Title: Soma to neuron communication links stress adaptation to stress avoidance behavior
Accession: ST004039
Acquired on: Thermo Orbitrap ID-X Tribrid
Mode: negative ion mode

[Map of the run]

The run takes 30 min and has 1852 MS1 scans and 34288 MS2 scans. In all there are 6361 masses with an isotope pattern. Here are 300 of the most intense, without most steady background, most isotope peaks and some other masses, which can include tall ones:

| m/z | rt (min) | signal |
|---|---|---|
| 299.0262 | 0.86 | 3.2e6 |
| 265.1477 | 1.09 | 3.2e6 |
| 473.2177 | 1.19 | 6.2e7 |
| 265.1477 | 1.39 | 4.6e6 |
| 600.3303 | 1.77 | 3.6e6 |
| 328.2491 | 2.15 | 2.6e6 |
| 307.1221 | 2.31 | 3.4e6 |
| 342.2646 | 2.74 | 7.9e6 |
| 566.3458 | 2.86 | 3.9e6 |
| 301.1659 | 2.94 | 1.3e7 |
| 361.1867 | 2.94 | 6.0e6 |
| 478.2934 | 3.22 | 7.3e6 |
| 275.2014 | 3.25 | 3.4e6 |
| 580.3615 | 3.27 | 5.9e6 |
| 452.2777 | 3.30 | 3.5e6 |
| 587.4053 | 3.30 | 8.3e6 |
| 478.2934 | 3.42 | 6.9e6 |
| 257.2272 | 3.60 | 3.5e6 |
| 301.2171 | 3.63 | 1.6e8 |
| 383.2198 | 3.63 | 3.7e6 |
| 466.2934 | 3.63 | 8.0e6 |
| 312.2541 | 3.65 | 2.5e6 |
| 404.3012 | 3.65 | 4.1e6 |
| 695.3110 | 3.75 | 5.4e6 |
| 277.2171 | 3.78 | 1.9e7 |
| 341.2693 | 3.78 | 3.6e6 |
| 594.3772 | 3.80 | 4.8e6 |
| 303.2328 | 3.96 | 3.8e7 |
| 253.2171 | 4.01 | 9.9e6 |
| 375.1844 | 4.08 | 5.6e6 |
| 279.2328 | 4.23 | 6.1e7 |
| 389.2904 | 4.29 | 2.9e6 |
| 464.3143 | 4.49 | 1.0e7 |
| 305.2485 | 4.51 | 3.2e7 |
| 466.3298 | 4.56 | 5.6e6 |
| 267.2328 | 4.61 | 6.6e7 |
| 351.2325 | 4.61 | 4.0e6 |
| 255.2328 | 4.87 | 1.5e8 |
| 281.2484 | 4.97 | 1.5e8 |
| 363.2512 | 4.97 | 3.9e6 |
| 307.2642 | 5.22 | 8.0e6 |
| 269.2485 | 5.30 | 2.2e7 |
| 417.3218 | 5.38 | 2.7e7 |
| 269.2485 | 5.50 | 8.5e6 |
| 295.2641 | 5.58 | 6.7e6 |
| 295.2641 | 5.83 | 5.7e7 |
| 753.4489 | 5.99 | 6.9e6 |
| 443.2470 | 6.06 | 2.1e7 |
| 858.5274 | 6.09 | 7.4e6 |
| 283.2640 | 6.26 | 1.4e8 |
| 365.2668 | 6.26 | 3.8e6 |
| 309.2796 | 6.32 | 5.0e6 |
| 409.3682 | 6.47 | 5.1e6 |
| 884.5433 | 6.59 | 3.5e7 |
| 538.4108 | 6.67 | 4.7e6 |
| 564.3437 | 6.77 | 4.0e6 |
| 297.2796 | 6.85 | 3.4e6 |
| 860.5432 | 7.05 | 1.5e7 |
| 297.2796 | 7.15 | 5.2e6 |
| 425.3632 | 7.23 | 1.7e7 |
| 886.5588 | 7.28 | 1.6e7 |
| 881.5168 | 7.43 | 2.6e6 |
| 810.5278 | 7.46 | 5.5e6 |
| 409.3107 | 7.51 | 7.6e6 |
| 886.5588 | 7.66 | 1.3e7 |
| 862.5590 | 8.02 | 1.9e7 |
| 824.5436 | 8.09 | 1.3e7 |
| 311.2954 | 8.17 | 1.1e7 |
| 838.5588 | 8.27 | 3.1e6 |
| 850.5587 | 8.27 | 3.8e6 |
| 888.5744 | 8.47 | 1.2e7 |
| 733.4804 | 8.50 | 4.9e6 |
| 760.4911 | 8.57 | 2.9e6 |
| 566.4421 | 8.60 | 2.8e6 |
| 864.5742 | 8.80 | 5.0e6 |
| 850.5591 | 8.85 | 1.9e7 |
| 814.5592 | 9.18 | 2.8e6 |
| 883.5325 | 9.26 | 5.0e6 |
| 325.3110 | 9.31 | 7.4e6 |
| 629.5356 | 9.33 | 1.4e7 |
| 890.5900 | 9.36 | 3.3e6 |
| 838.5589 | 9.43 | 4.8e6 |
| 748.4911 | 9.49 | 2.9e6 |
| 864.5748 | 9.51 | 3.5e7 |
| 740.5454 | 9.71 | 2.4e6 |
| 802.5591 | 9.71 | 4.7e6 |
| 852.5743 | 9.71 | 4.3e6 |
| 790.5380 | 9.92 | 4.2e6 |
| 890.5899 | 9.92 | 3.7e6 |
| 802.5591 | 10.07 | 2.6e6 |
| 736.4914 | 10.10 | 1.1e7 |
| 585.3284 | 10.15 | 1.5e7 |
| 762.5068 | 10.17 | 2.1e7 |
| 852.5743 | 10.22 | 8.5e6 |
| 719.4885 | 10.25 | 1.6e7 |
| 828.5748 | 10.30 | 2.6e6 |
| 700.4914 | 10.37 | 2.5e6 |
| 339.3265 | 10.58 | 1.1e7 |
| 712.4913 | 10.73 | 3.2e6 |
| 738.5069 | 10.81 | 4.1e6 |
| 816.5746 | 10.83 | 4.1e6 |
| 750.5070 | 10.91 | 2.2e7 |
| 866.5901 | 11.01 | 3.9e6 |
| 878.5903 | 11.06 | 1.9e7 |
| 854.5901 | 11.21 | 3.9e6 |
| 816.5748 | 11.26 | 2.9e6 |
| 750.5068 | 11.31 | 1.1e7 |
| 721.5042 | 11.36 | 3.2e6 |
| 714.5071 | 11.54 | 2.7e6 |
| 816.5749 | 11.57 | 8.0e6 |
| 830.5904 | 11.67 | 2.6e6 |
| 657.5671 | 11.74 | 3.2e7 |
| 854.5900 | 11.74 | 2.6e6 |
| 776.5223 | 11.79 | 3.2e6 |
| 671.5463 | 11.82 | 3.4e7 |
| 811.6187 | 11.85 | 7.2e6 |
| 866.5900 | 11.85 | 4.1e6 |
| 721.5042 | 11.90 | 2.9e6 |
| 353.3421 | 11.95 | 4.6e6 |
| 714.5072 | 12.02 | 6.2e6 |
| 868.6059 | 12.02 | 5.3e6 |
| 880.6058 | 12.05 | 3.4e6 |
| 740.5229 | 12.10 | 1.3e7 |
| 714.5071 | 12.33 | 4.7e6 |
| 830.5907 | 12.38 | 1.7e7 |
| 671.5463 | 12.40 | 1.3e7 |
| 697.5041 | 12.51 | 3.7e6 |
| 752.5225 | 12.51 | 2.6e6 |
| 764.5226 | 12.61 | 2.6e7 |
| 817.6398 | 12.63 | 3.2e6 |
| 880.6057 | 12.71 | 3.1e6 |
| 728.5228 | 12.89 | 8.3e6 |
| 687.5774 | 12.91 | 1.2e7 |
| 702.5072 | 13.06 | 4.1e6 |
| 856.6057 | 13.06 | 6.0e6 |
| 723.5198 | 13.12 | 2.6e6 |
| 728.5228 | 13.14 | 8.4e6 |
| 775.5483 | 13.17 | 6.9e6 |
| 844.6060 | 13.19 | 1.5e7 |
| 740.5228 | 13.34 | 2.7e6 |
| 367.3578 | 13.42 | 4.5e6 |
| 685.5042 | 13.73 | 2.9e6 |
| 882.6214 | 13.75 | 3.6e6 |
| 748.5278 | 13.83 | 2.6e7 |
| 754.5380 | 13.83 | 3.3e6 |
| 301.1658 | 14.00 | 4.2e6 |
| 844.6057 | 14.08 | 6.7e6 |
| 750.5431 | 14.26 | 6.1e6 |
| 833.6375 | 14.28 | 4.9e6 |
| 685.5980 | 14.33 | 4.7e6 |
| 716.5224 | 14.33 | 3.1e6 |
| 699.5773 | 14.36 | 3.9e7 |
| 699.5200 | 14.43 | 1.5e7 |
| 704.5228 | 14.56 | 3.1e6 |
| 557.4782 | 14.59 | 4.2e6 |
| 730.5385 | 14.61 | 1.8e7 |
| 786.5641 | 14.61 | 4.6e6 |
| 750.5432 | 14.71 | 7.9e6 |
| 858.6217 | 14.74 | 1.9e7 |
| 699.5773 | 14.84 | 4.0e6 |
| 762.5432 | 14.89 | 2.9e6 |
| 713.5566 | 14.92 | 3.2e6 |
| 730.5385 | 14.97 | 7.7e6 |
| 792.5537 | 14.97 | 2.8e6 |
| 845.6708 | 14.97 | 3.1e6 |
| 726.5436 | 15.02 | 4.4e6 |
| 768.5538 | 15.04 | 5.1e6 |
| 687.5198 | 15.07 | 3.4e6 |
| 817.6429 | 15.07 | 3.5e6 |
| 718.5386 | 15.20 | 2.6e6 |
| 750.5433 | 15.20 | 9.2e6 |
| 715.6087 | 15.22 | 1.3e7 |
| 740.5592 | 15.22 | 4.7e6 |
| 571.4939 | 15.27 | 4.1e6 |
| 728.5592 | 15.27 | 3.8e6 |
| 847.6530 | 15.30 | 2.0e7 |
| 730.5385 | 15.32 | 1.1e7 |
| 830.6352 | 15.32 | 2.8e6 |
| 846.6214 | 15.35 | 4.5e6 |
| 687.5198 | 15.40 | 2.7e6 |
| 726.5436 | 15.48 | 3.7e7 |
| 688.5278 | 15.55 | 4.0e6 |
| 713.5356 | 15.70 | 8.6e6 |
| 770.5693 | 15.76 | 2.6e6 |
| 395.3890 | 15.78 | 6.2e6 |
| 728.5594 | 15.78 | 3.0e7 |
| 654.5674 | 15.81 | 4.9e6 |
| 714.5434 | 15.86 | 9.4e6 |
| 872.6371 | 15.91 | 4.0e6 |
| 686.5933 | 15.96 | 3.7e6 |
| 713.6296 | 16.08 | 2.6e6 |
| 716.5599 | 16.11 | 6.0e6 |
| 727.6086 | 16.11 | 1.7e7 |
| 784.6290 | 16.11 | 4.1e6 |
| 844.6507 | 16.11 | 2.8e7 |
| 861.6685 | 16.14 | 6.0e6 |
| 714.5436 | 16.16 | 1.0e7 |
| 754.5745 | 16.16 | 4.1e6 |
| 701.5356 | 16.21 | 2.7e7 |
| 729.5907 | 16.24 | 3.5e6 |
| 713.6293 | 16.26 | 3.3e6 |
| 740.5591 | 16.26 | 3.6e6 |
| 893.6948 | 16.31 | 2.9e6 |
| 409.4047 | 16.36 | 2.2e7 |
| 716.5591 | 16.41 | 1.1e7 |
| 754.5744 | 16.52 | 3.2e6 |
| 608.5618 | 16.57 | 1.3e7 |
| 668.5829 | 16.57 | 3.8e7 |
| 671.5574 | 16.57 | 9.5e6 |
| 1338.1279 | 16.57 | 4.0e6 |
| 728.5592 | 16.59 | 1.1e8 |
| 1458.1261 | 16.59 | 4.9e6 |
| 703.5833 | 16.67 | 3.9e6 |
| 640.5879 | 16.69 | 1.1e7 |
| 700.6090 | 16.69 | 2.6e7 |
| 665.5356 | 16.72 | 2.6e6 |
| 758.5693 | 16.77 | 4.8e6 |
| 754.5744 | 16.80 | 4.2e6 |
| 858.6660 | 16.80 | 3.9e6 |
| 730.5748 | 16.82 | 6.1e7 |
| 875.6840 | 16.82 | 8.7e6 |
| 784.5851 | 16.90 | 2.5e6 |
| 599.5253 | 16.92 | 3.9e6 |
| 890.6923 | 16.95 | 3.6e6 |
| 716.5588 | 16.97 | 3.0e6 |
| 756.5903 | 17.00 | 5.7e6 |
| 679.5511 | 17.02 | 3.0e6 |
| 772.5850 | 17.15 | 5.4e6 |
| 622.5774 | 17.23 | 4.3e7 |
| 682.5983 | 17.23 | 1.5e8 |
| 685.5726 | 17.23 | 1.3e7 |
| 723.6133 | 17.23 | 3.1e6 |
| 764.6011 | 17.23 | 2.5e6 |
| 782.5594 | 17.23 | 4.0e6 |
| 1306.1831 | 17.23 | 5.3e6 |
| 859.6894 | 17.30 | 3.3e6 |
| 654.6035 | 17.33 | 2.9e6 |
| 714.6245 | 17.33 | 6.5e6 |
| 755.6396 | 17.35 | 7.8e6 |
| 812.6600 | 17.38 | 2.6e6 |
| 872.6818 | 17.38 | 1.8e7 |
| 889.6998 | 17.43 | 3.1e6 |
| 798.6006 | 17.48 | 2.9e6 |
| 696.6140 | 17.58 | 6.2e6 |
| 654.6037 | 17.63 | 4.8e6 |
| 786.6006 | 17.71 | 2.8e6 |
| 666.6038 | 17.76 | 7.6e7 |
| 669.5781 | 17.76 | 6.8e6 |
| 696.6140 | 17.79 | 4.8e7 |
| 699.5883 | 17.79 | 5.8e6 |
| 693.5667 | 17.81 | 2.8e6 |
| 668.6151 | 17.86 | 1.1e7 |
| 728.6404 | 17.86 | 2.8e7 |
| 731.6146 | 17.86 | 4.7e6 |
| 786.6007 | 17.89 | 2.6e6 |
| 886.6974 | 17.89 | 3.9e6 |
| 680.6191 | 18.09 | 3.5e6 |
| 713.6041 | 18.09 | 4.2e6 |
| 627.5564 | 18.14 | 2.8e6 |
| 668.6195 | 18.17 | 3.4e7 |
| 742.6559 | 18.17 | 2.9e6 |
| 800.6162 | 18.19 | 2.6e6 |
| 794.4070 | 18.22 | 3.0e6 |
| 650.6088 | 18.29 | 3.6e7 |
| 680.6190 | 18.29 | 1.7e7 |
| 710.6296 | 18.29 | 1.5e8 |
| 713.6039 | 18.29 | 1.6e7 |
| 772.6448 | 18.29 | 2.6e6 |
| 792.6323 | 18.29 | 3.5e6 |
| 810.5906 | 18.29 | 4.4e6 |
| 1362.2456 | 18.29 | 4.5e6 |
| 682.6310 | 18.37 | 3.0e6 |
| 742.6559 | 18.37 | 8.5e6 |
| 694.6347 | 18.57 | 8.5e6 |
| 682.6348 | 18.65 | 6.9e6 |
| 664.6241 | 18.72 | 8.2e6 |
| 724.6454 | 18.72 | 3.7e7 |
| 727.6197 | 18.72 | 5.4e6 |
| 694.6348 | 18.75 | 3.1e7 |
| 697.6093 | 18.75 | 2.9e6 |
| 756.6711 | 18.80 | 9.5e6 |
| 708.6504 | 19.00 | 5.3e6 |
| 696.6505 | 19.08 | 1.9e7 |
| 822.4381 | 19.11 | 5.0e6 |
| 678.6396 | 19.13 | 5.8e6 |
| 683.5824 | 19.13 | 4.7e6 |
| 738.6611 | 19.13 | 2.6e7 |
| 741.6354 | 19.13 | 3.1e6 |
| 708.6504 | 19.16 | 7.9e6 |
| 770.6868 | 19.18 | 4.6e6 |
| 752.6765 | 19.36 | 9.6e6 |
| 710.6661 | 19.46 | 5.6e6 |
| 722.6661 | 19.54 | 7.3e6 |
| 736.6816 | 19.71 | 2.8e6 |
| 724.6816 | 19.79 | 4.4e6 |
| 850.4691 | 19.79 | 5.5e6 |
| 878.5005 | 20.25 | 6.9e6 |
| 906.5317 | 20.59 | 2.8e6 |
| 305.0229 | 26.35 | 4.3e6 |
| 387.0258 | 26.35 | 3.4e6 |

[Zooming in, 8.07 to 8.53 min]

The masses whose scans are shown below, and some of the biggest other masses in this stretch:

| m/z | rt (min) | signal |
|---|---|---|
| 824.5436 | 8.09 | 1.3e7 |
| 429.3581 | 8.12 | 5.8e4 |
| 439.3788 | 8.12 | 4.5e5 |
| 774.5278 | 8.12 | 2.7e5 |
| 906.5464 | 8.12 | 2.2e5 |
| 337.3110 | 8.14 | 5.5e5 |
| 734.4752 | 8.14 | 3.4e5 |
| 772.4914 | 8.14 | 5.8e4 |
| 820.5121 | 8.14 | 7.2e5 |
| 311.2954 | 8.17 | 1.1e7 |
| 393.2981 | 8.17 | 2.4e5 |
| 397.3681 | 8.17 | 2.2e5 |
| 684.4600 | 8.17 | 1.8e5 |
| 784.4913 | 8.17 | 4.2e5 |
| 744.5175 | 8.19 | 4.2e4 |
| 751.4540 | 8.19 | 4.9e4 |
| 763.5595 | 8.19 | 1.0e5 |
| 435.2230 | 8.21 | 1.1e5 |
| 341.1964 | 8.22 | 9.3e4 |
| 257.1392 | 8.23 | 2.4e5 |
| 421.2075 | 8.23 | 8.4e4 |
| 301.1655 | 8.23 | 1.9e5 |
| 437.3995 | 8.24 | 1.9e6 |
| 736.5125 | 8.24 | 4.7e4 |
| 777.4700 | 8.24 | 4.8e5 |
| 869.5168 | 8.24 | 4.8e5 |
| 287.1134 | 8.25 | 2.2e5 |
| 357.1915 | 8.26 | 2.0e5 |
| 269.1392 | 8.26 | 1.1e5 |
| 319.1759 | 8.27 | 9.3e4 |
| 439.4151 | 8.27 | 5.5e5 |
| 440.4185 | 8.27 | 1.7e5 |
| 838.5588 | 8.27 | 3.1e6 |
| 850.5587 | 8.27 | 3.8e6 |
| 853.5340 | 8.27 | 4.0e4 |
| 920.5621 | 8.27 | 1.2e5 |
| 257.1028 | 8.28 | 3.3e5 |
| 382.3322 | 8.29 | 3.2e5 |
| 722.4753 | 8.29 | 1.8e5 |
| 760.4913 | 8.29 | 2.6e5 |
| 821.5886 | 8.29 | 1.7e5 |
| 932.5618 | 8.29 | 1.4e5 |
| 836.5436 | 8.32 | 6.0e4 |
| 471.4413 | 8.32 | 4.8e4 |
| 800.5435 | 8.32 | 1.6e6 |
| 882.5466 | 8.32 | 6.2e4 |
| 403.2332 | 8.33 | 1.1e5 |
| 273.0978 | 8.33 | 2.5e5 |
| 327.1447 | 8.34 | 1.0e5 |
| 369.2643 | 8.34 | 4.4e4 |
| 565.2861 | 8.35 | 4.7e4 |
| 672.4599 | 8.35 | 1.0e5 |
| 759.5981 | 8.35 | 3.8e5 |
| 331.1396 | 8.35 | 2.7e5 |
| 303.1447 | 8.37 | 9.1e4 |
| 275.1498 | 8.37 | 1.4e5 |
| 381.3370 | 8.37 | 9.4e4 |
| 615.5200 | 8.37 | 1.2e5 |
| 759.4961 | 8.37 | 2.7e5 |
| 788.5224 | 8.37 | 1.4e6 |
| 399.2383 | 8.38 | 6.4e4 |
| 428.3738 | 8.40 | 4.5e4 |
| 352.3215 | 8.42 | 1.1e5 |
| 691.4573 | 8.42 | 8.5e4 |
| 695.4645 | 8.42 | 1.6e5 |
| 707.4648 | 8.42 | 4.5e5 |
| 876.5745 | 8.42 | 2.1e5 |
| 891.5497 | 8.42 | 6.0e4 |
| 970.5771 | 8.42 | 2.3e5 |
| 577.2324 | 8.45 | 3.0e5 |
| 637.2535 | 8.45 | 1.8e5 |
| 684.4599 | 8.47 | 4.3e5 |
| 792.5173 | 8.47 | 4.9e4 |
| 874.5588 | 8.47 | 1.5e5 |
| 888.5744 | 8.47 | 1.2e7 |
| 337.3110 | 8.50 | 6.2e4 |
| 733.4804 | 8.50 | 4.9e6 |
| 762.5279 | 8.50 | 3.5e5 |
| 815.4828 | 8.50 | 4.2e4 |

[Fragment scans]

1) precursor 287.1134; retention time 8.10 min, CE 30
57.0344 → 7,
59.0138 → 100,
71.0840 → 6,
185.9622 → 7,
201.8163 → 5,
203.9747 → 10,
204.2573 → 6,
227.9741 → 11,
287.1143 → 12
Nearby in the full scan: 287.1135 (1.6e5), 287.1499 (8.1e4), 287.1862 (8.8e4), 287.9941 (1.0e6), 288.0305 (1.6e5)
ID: Tentative composition C13H19O7-. The spectrum may be mixed.
Fragment ions:
- 57.0344 = C3H5O-
- 59.0138 = C2H3O2-
- 287.1143 = precursor

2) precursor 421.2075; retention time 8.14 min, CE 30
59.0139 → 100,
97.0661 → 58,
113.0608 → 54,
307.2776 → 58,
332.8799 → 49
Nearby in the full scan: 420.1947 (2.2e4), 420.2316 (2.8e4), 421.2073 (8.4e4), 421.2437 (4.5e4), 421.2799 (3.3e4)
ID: Tentative composition C19H33O10-. This scan alone may not settle the call. The spectrum may be mixed.
Fragment ions:
- 59.0139 = C2H3O2-
- 97.0661 = C6H9O-
- 113.0608 = C6H9O2-

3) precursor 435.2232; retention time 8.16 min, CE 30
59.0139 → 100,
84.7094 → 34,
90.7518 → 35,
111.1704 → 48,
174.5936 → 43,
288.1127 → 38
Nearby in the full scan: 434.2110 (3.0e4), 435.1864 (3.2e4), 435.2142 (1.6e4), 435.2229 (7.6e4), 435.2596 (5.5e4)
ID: Composition C20H35O10-; not identified further. This scan alone may not settle the call. Some main peaks are unassigned, so the spectrum may be mixed. The spectrum may be mixed.

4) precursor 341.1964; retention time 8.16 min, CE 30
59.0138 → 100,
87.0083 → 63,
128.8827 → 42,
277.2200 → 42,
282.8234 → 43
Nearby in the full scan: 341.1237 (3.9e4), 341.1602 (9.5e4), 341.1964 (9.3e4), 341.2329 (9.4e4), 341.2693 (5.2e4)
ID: Composition C18H29O6-; not identified further.
Fragment ions:
- 59.0138 = C2H3O2-
- 87.0083 = C3H3O3-

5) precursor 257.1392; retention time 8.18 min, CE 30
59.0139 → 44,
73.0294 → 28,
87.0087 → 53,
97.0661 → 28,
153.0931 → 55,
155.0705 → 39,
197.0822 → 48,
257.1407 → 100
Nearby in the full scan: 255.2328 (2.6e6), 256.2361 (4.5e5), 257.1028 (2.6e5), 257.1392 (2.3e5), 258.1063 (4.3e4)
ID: Composition C13H21O5-; not identified further. The spectrum may be mixed.
Fragment ions:
- 59.0139 = C2H3O2- (loss of C11H18O3)
- 73.0294 = C3H5O2- (loss of C10H16O3)
- 87.0087 = C3H3O3- (loss of C10H18O2)
- 97.0661 = C6H9O- (loss of C7H12O4)
- 155.0705 = C8H11O3- (loss of C5H10O2)
- 197.0822 = C10H13O4- (loss of C3H8O)
- 257.1407 = precursor

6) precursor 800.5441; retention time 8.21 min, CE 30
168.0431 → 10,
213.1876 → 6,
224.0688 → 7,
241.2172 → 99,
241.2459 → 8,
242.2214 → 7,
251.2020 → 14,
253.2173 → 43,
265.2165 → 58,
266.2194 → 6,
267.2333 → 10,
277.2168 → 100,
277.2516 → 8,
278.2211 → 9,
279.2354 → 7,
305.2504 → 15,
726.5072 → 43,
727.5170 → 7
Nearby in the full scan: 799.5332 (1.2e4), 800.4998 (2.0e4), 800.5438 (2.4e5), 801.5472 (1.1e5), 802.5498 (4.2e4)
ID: phosphatidylcholine; PC 33:3; C41H76NO8P; [M+CH3COO]-.
Fragment ions:
- 168.0431 = C4H11NO4P-
- 224.0688 = C7H15NO5P-
- 241.2172 = C15H29O2-
- 251.2020 = C16H27O2-
- 253.2173 = C16H29O2-
- 265.2165 = C17H29O2-
- 267.2333 = C17H31O2-
- 277.2168 = C18H29O2-
- 726.5072 = C40H73NO8P- (loss of C3H6O2)

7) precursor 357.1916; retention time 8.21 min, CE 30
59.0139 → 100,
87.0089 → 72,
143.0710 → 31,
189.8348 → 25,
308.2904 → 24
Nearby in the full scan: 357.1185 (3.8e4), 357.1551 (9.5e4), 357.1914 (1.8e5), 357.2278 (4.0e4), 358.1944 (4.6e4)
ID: Tentative composition C18H29O7-. The spectrum may be mixed.
Fragment ions:
- 59.0139 = C2H3O2-
- 87.0089 = C3H3O3-
- 143.0710 = C7H11O3-

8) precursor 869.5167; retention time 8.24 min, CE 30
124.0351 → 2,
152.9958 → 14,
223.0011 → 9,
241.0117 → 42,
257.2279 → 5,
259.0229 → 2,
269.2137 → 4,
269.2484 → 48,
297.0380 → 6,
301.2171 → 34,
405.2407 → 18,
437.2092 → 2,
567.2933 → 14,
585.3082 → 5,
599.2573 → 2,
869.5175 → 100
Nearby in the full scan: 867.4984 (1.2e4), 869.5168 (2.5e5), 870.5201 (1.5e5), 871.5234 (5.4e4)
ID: phosphatidylinositol; PI 17:0_20:5; C46H79O13P; [M-H]-. Chain lengths come from the fragments; sn-positions and double-bond positions are open.
Fragment ions:
- 152.9958 = C3H6O5P-
- 223.0011 = C6H8O7P-
- 241.0117 = C6H10O8P-
- 257.2279 = C19H29-
- 259.0229 = C6H12O9P-
- 269.2484 = C17H33O2-
- 297.0380 = C9H14O9P-
- 301.2171 = C20H29O2-
- 405.2407 = C20H38O6P-
- 437.2092 = C23H34O6P-
- 567.2933 = C26H48O11P-
- 869.5175 = precursor

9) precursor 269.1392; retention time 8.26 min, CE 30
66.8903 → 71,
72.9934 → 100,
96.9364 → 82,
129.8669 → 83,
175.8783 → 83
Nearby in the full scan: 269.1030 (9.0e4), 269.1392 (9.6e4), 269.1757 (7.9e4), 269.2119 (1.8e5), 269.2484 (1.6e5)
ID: Tentative composition C14H21O5-. This scan alone may not settle the call. The spectrum may be mixed.

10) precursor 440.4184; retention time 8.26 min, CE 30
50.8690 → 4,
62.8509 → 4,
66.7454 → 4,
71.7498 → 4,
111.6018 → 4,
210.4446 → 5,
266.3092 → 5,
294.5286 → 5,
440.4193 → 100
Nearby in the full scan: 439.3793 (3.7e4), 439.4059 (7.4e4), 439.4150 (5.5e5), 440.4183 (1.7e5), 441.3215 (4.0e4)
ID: Tentative composition C28H55O3-. The selected precursor is its M+1 isotope peak.

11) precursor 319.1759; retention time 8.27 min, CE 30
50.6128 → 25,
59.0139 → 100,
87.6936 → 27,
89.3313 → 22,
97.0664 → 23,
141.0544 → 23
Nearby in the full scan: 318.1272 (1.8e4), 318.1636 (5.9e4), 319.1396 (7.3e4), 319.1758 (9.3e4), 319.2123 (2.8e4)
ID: Composition C15H27O7-; not identified further. The spectrum may be mixed.
Fragment ions:
- 59.0139 = C2H3O2-
- 97.0664 = C6H9O-

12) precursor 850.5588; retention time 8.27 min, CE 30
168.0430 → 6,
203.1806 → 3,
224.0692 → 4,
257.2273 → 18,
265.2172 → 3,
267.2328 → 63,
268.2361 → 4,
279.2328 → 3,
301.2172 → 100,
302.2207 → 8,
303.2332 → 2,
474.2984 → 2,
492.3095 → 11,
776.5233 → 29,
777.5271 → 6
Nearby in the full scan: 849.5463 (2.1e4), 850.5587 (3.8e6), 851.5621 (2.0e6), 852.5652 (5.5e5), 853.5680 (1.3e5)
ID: Lipid: PC 17:1_20:5 (C45H78NO8P, [M+CH3COO]-). Chain lengths come from the fragments; sn-positions and double-bond positions are open.
Fragment ions:
- 168.0430 = C4H11NO4P-
- 224.0692 = C7H15NO5P-
- 257.2273 = C19H29-
- 267.2328 = C17H31O2-
- 301.2172 = C20H29O2-
- 492.3095 = C24H47NO7P-
- 776.5233 = C44H75NO8P- (loss of C3H6O2)

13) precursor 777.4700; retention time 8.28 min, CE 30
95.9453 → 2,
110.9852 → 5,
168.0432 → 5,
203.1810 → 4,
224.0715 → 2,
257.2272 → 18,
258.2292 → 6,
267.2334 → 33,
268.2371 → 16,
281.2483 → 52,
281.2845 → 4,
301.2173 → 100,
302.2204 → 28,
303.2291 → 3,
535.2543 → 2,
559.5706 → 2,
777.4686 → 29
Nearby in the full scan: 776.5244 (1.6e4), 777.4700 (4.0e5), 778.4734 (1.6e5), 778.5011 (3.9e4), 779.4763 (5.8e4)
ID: Tentative composition C43H70O10P-.
Fragment ions:
- 110.9852 = CH4O4P-
- 257.2272 = C19H29-
- 267.2334 = C17H31O2-
- 281.2483 = C18H33O2-
- 301.2173 = C20H29O2-
- 777.4686 = precursor

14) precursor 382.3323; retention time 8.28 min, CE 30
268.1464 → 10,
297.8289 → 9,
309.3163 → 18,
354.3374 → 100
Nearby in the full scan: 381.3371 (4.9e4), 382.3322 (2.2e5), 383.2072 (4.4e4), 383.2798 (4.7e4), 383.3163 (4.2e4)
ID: Composition C23H44NO3-; not identified further.
Fragment ions:
- 309.3163 = C21H41O- (loss of C2H3NO2)
- 354.3374 = C22H44NO2- (loss of CO)

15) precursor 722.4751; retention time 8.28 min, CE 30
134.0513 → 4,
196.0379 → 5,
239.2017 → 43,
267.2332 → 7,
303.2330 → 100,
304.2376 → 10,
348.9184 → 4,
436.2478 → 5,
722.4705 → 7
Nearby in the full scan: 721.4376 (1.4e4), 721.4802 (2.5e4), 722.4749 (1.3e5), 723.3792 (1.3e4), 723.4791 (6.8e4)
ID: Level 3: PE 15:1_20:4 | C40H70NO8P | [M-H]-. Chain lengths come from the fragments; sn-positions and double-bond positions are open.
Fragment ions:
- 196.0379 = C5H11NO5P-
- 239.2017 = C15H27O2-
- 267.2332 = C17H31O2-
- 303.2330 = C20H31O2-
- 436.2478 = C20H39NO7P-
- 722.4705 = precursor

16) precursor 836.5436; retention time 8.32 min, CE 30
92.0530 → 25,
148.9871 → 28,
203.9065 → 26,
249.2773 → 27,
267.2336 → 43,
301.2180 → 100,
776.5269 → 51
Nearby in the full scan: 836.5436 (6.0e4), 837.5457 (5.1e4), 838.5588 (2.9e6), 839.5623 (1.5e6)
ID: phosphatidylcholine; PC 17:1_20:5; C45H78NO8P; [M+HCOO]-. Chain lengths come from the fragments; sn-positions and double-bond positions are open.
Fragment ions:
- 267.2336 = C17H31O2-
- 301.2180 = C20H29O2-

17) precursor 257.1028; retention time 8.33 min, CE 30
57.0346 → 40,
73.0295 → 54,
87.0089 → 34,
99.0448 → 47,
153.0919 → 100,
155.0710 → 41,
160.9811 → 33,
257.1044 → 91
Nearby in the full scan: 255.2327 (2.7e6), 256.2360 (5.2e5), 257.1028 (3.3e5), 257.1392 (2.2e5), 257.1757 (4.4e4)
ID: Composition C12H17O6-; not identified further.
Fragment ions:
- 57.0346 = C3H5O-
- 73.0295 = C3H5O2- (loss of C9H12O4)
- 87.0089 = C3H3O3- (loss of C9H14O3)
- 99.0448 = C5H7O2- (loss of C7H10O4)
- 153.0919 = C9H13O2- (loss of C3H4O4)
- 155.0710 = C8H11O3- (loss of C4H6O3)
- 257.1044 = precursor

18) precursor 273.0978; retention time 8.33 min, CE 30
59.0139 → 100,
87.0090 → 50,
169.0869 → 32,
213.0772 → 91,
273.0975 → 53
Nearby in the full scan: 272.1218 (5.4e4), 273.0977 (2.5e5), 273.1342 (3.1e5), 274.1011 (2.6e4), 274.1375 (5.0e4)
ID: Composition C12H17O7-; not identified further.
Fragment ions:
- 59.0139 = C2H3O2-
- 87.0090 = C3H3O3- (loss of C9H14O4)
- 169.0869 = C9H13O3- (loss of C3H4O4)
- 213.0772 = C10H13O5- (loss of C2H4O2)
- 273.0975 = precursor

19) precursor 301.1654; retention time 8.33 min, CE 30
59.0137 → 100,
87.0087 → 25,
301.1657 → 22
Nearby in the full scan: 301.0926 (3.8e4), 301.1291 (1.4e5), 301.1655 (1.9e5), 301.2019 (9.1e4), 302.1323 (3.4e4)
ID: Composition C15H25O6-; not identified further.
Fragment ions:
- 59.0137 = C2H3O2-
- 87.0087 = C3H3O3-
- 301.1657 = precursor

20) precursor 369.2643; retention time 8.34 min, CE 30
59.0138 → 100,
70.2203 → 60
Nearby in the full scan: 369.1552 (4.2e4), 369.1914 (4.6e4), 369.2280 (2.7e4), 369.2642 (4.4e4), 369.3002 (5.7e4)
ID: Tentative composition C21H37O5-. This scan alone may not settle the call. The spectrum may be mixed.
Fragment ions:
- 59.0138 = C2H3O2-

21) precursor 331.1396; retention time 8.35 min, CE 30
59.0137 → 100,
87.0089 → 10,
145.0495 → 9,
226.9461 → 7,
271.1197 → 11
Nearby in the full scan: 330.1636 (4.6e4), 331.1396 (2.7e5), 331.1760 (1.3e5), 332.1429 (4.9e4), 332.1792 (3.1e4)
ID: Composition C15H23O8-; not identified further.
Fragment ions:
- 59.0137 = C2H3O2-
- 87.0089 = C3H3O3-

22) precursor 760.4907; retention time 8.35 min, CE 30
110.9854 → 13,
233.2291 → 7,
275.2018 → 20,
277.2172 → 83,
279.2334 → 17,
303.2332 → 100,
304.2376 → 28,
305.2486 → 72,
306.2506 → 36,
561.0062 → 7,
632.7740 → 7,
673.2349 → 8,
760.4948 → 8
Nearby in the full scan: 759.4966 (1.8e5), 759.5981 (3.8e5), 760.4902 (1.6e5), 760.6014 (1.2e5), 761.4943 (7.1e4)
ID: C43H71NO8P-; most likely C43H72NO8P as [M-H]-. No structure assigned.
Fragment ions:
- 110.9854 = CH4O4P-
- 275.2018 = C18H27O2-
- 277.2172 = C18H29O2-
- 279.2334 = C18H31O2-
- 303.2332 = C20H31O2-
- 305.2486 = C20H33O2-
- 760.4948 = precursor

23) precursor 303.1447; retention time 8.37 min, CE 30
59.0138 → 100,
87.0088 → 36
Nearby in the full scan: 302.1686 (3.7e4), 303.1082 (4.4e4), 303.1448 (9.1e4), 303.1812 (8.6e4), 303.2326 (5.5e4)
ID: Composition C14H23O7-; not identified further.
Fragment ions:
- 59.0138 = C2H3O2-
- 87.0088 = C3H3O3-

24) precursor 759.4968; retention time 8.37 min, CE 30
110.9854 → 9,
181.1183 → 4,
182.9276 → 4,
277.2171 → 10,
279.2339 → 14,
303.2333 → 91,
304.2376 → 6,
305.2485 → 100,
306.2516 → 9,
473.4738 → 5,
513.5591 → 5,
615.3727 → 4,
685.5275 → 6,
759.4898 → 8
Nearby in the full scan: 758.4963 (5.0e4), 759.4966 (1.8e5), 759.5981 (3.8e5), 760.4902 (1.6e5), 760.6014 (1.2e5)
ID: C44H72O8P-; most likely C44H73O8P as [M-H]-. No structure assigned.
Chance of each structure for C44H73O8P [M-H]-:
- 0.49 CCC=CCC=CCC=CCC=CCCCCCCC(=O)OC(COC(=O)CCCCCCCCCC=CCC=CCC=CCC)COP(=O)(O)OC
- 0.51 something else
Fragment ions:
- 110.9854 = CH4O4P-
- 277.2171 = C18H29O2-
- 303.2333 = C20H31O2-
- 305.2485 = C20H33O2-
- 473.4738 = C33H61O-
- 759.4898 = precursor

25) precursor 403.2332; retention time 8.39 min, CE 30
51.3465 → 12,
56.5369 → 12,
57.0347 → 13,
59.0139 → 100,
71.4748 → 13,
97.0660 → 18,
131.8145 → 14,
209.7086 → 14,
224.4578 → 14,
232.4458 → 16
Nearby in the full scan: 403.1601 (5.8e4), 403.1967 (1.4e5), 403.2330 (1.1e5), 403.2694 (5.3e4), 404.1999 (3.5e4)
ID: Composition C20H35O8-; not identified further. The spectrum may be mixed.
Fragment ions:
- 57.0347 = C3H5O-
- 59.0139 = C2H3O2-
- 97.0660 = C6H9O-

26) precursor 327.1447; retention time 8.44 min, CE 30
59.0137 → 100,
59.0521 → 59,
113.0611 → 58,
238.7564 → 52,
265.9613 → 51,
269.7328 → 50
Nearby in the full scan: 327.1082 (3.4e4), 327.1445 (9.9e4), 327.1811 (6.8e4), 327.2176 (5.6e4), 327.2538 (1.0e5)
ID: Tentative composition C16H23O7-. This scan alone may not settle the call. The spectrum may be mixed.

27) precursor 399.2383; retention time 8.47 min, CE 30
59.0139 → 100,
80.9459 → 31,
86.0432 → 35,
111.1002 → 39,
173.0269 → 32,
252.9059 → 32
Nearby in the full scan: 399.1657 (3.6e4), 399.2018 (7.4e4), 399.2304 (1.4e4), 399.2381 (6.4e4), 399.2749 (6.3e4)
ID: Tentative composition C21H35O7-. Some main peaks are unassigned, so the spectrum may be mixed. The spectrum may be mixed.

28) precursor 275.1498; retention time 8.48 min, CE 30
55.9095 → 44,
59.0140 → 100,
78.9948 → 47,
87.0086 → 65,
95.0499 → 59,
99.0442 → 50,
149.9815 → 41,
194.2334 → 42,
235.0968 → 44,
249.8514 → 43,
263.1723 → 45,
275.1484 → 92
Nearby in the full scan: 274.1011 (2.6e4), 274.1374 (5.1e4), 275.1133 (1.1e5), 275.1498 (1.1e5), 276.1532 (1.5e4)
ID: Tentative composition C13H23O6-. The spectrum may be mixed.

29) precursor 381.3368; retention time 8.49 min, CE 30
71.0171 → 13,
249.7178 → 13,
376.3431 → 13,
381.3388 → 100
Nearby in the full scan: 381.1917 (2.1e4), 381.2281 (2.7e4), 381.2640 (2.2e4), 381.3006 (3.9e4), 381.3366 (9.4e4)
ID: Tentative composition C24H45O3-. This scan alone may not settle the call. The spectrum may be mixed.

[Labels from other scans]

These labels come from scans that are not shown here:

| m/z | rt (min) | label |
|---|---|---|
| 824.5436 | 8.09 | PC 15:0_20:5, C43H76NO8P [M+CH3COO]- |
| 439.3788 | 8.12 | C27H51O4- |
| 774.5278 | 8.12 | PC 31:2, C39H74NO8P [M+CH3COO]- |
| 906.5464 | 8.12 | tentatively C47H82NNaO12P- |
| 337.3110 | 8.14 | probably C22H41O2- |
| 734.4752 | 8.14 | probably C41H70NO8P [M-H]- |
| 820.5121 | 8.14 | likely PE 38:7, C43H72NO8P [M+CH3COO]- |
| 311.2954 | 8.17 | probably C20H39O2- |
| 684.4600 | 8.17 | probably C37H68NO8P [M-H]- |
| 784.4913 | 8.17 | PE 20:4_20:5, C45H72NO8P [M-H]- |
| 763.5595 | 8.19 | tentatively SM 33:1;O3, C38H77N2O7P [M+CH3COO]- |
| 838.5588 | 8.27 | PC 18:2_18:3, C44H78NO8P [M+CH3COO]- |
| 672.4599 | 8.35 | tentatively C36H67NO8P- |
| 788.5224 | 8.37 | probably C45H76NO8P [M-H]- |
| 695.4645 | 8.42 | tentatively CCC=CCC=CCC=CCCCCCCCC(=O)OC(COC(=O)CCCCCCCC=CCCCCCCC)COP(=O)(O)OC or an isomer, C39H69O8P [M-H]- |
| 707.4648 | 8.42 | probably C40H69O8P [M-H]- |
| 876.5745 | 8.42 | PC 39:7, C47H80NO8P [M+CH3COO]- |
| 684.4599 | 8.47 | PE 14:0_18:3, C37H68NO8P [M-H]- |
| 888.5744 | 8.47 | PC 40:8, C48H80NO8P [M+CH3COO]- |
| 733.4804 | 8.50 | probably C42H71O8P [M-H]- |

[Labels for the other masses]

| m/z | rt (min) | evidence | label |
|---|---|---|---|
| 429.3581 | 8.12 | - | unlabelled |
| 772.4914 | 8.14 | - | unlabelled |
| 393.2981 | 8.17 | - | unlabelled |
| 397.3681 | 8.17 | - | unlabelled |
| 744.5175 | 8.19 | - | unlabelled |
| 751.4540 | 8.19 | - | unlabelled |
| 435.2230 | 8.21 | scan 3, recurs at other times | probably C20H35O10- (the spectrum may be mixed) (perhaps background, or a peak's tail) |
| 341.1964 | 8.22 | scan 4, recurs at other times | C18H29O6- (perhaps background, or a peak's tail) |
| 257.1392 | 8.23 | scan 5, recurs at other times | C13H21O5- (the spectrum may be mixed) (perhaps background, or a peak's tail) |
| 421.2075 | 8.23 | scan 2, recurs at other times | tentatively C19H33O10- (the spectrum may be mixed) (perhaps background, or a peak's tail) |
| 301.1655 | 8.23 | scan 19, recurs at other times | C15H25O6- (perhaps background, or a peak's tail) |
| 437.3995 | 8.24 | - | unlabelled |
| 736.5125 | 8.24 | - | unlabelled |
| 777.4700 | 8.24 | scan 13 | tentatively C43H70O10P- |
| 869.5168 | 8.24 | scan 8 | PI 17:0_20:5, C46H79O13P [M-H]- |
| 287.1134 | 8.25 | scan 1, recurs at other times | tentatively C13H19O7- (the spectrum may be mixed) (perhaps background, or a peak's tail) |
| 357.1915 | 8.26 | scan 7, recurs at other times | tentatively C18H29O7- (the spectrum may be mixed) (perhaps background, or a peak's tail) |
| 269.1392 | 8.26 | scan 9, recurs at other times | tentatively C14H21O5- (the spectrum may be mixed) (perhaps background, or a peak's tail) |
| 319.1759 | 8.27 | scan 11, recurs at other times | C15H27O7- (the spectrum may be mixed) (perhaps background, or a peak's tail) |
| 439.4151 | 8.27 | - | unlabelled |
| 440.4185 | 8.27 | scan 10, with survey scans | probably an isotope peak of 439.4151 |
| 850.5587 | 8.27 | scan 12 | PC 17:1_20:5, C45H78NO8P [M+CH3COO]- |
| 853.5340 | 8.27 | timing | probably [M+NO3]- of the molecule that gives 850.5587 (PC 17:1_20:5) |
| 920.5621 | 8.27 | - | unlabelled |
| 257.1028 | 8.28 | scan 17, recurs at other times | C12H17O6- (perhaps background, or a peak's tail) |
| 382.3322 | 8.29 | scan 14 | C23H44NO3- |
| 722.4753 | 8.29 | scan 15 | PE 15:1_20:4, C40H70NO8P [M-H]- |
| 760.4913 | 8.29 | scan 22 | probably C43H72NO8P [M-H]- |
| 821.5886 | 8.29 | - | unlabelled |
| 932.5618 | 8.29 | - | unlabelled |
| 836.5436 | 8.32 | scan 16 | PC 17:1_20:5, C45H78NO8P [M+HCOO]- |
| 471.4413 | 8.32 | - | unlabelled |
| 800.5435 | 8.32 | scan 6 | PC 33:3, C41H76NO8P [M+CH3COO]- |
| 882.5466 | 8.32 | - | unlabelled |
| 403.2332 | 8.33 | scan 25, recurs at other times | C20H35O8- (the spectrum may be mixed) (perhaps background, or a peak's tail) |
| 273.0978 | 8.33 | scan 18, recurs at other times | C12H17O7- (perhaps background, or a peak's tail) |
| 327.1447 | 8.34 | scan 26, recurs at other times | tentatively C16H23O7- (the spectrum may be mixed) (perhaps background, or a peak's tail) |
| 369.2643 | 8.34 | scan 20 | tentatively C21H37O5- (the spectrum may be mixed) |
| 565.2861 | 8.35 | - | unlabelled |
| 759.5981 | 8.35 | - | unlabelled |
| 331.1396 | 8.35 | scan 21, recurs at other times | C15H23O8- (perhaps background, or a peak's tail) |
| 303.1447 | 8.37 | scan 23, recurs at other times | C14H23O7- (perhaps background, or a peak's tail) |
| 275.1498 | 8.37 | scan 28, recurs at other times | tentatively C13H23O6- (the spectrum may be mixed) (perhaps background, or a peak's tail) |
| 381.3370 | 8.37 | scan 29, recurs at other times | tentatively C24H45O3- (the spectrum may be mixed) (perhaps background, or a peak's tail) |
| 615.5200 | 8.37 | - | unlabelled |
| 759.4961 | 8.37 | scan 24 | probably C44H73O8P [M-H]- |
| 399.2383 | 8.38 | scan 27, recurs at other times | tentatively C21H35O7- (the spectrum may be mixed) (perhaps background, or a peak's tail) |
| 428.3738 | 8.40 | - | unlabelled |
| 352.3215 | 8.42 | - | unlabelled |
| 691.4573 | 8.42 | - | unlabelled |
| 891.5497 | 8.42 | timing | probably [M+NO3]- of the molecule that gives 888.5744 (PC 40:8) |
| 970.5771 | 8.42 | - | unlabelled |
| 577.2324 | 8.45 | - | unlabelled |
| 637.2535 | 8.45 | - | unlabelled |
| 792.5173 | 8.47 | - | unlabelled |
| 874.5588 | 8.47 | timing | probably [M+HCOO]- of the molecule that gives 888.5744 (PC 40:8) |
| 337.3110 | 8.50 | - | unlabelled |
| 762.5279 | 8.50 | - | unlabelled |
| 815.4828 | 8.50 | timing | probably [M-H+CH3COONa]- of the molecule that gives 733.4804 (C42H71O8P) |

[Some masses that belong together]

- At 8.27 min, 2 masses probably come from one molecule, PC 17:1_20:5 (C45H78NO8P): 850.5587 [M+CH3COO]- and 853.5340 [M+NO3]-.
- At 8.47 min, 3 masses probably come from one molecule, PC 40:8 (C48H80NO8P): 888.5744 [M+CH3COO]-, 874.5588 [M+HCOO]- and 891.5497 [M+NO3]-.
- At 8.50 min, 2 masses probably come from one molecule, C42H71O8P: 733.4804 [M-H]- and 815.4828 [M-H+CH3COONa]-.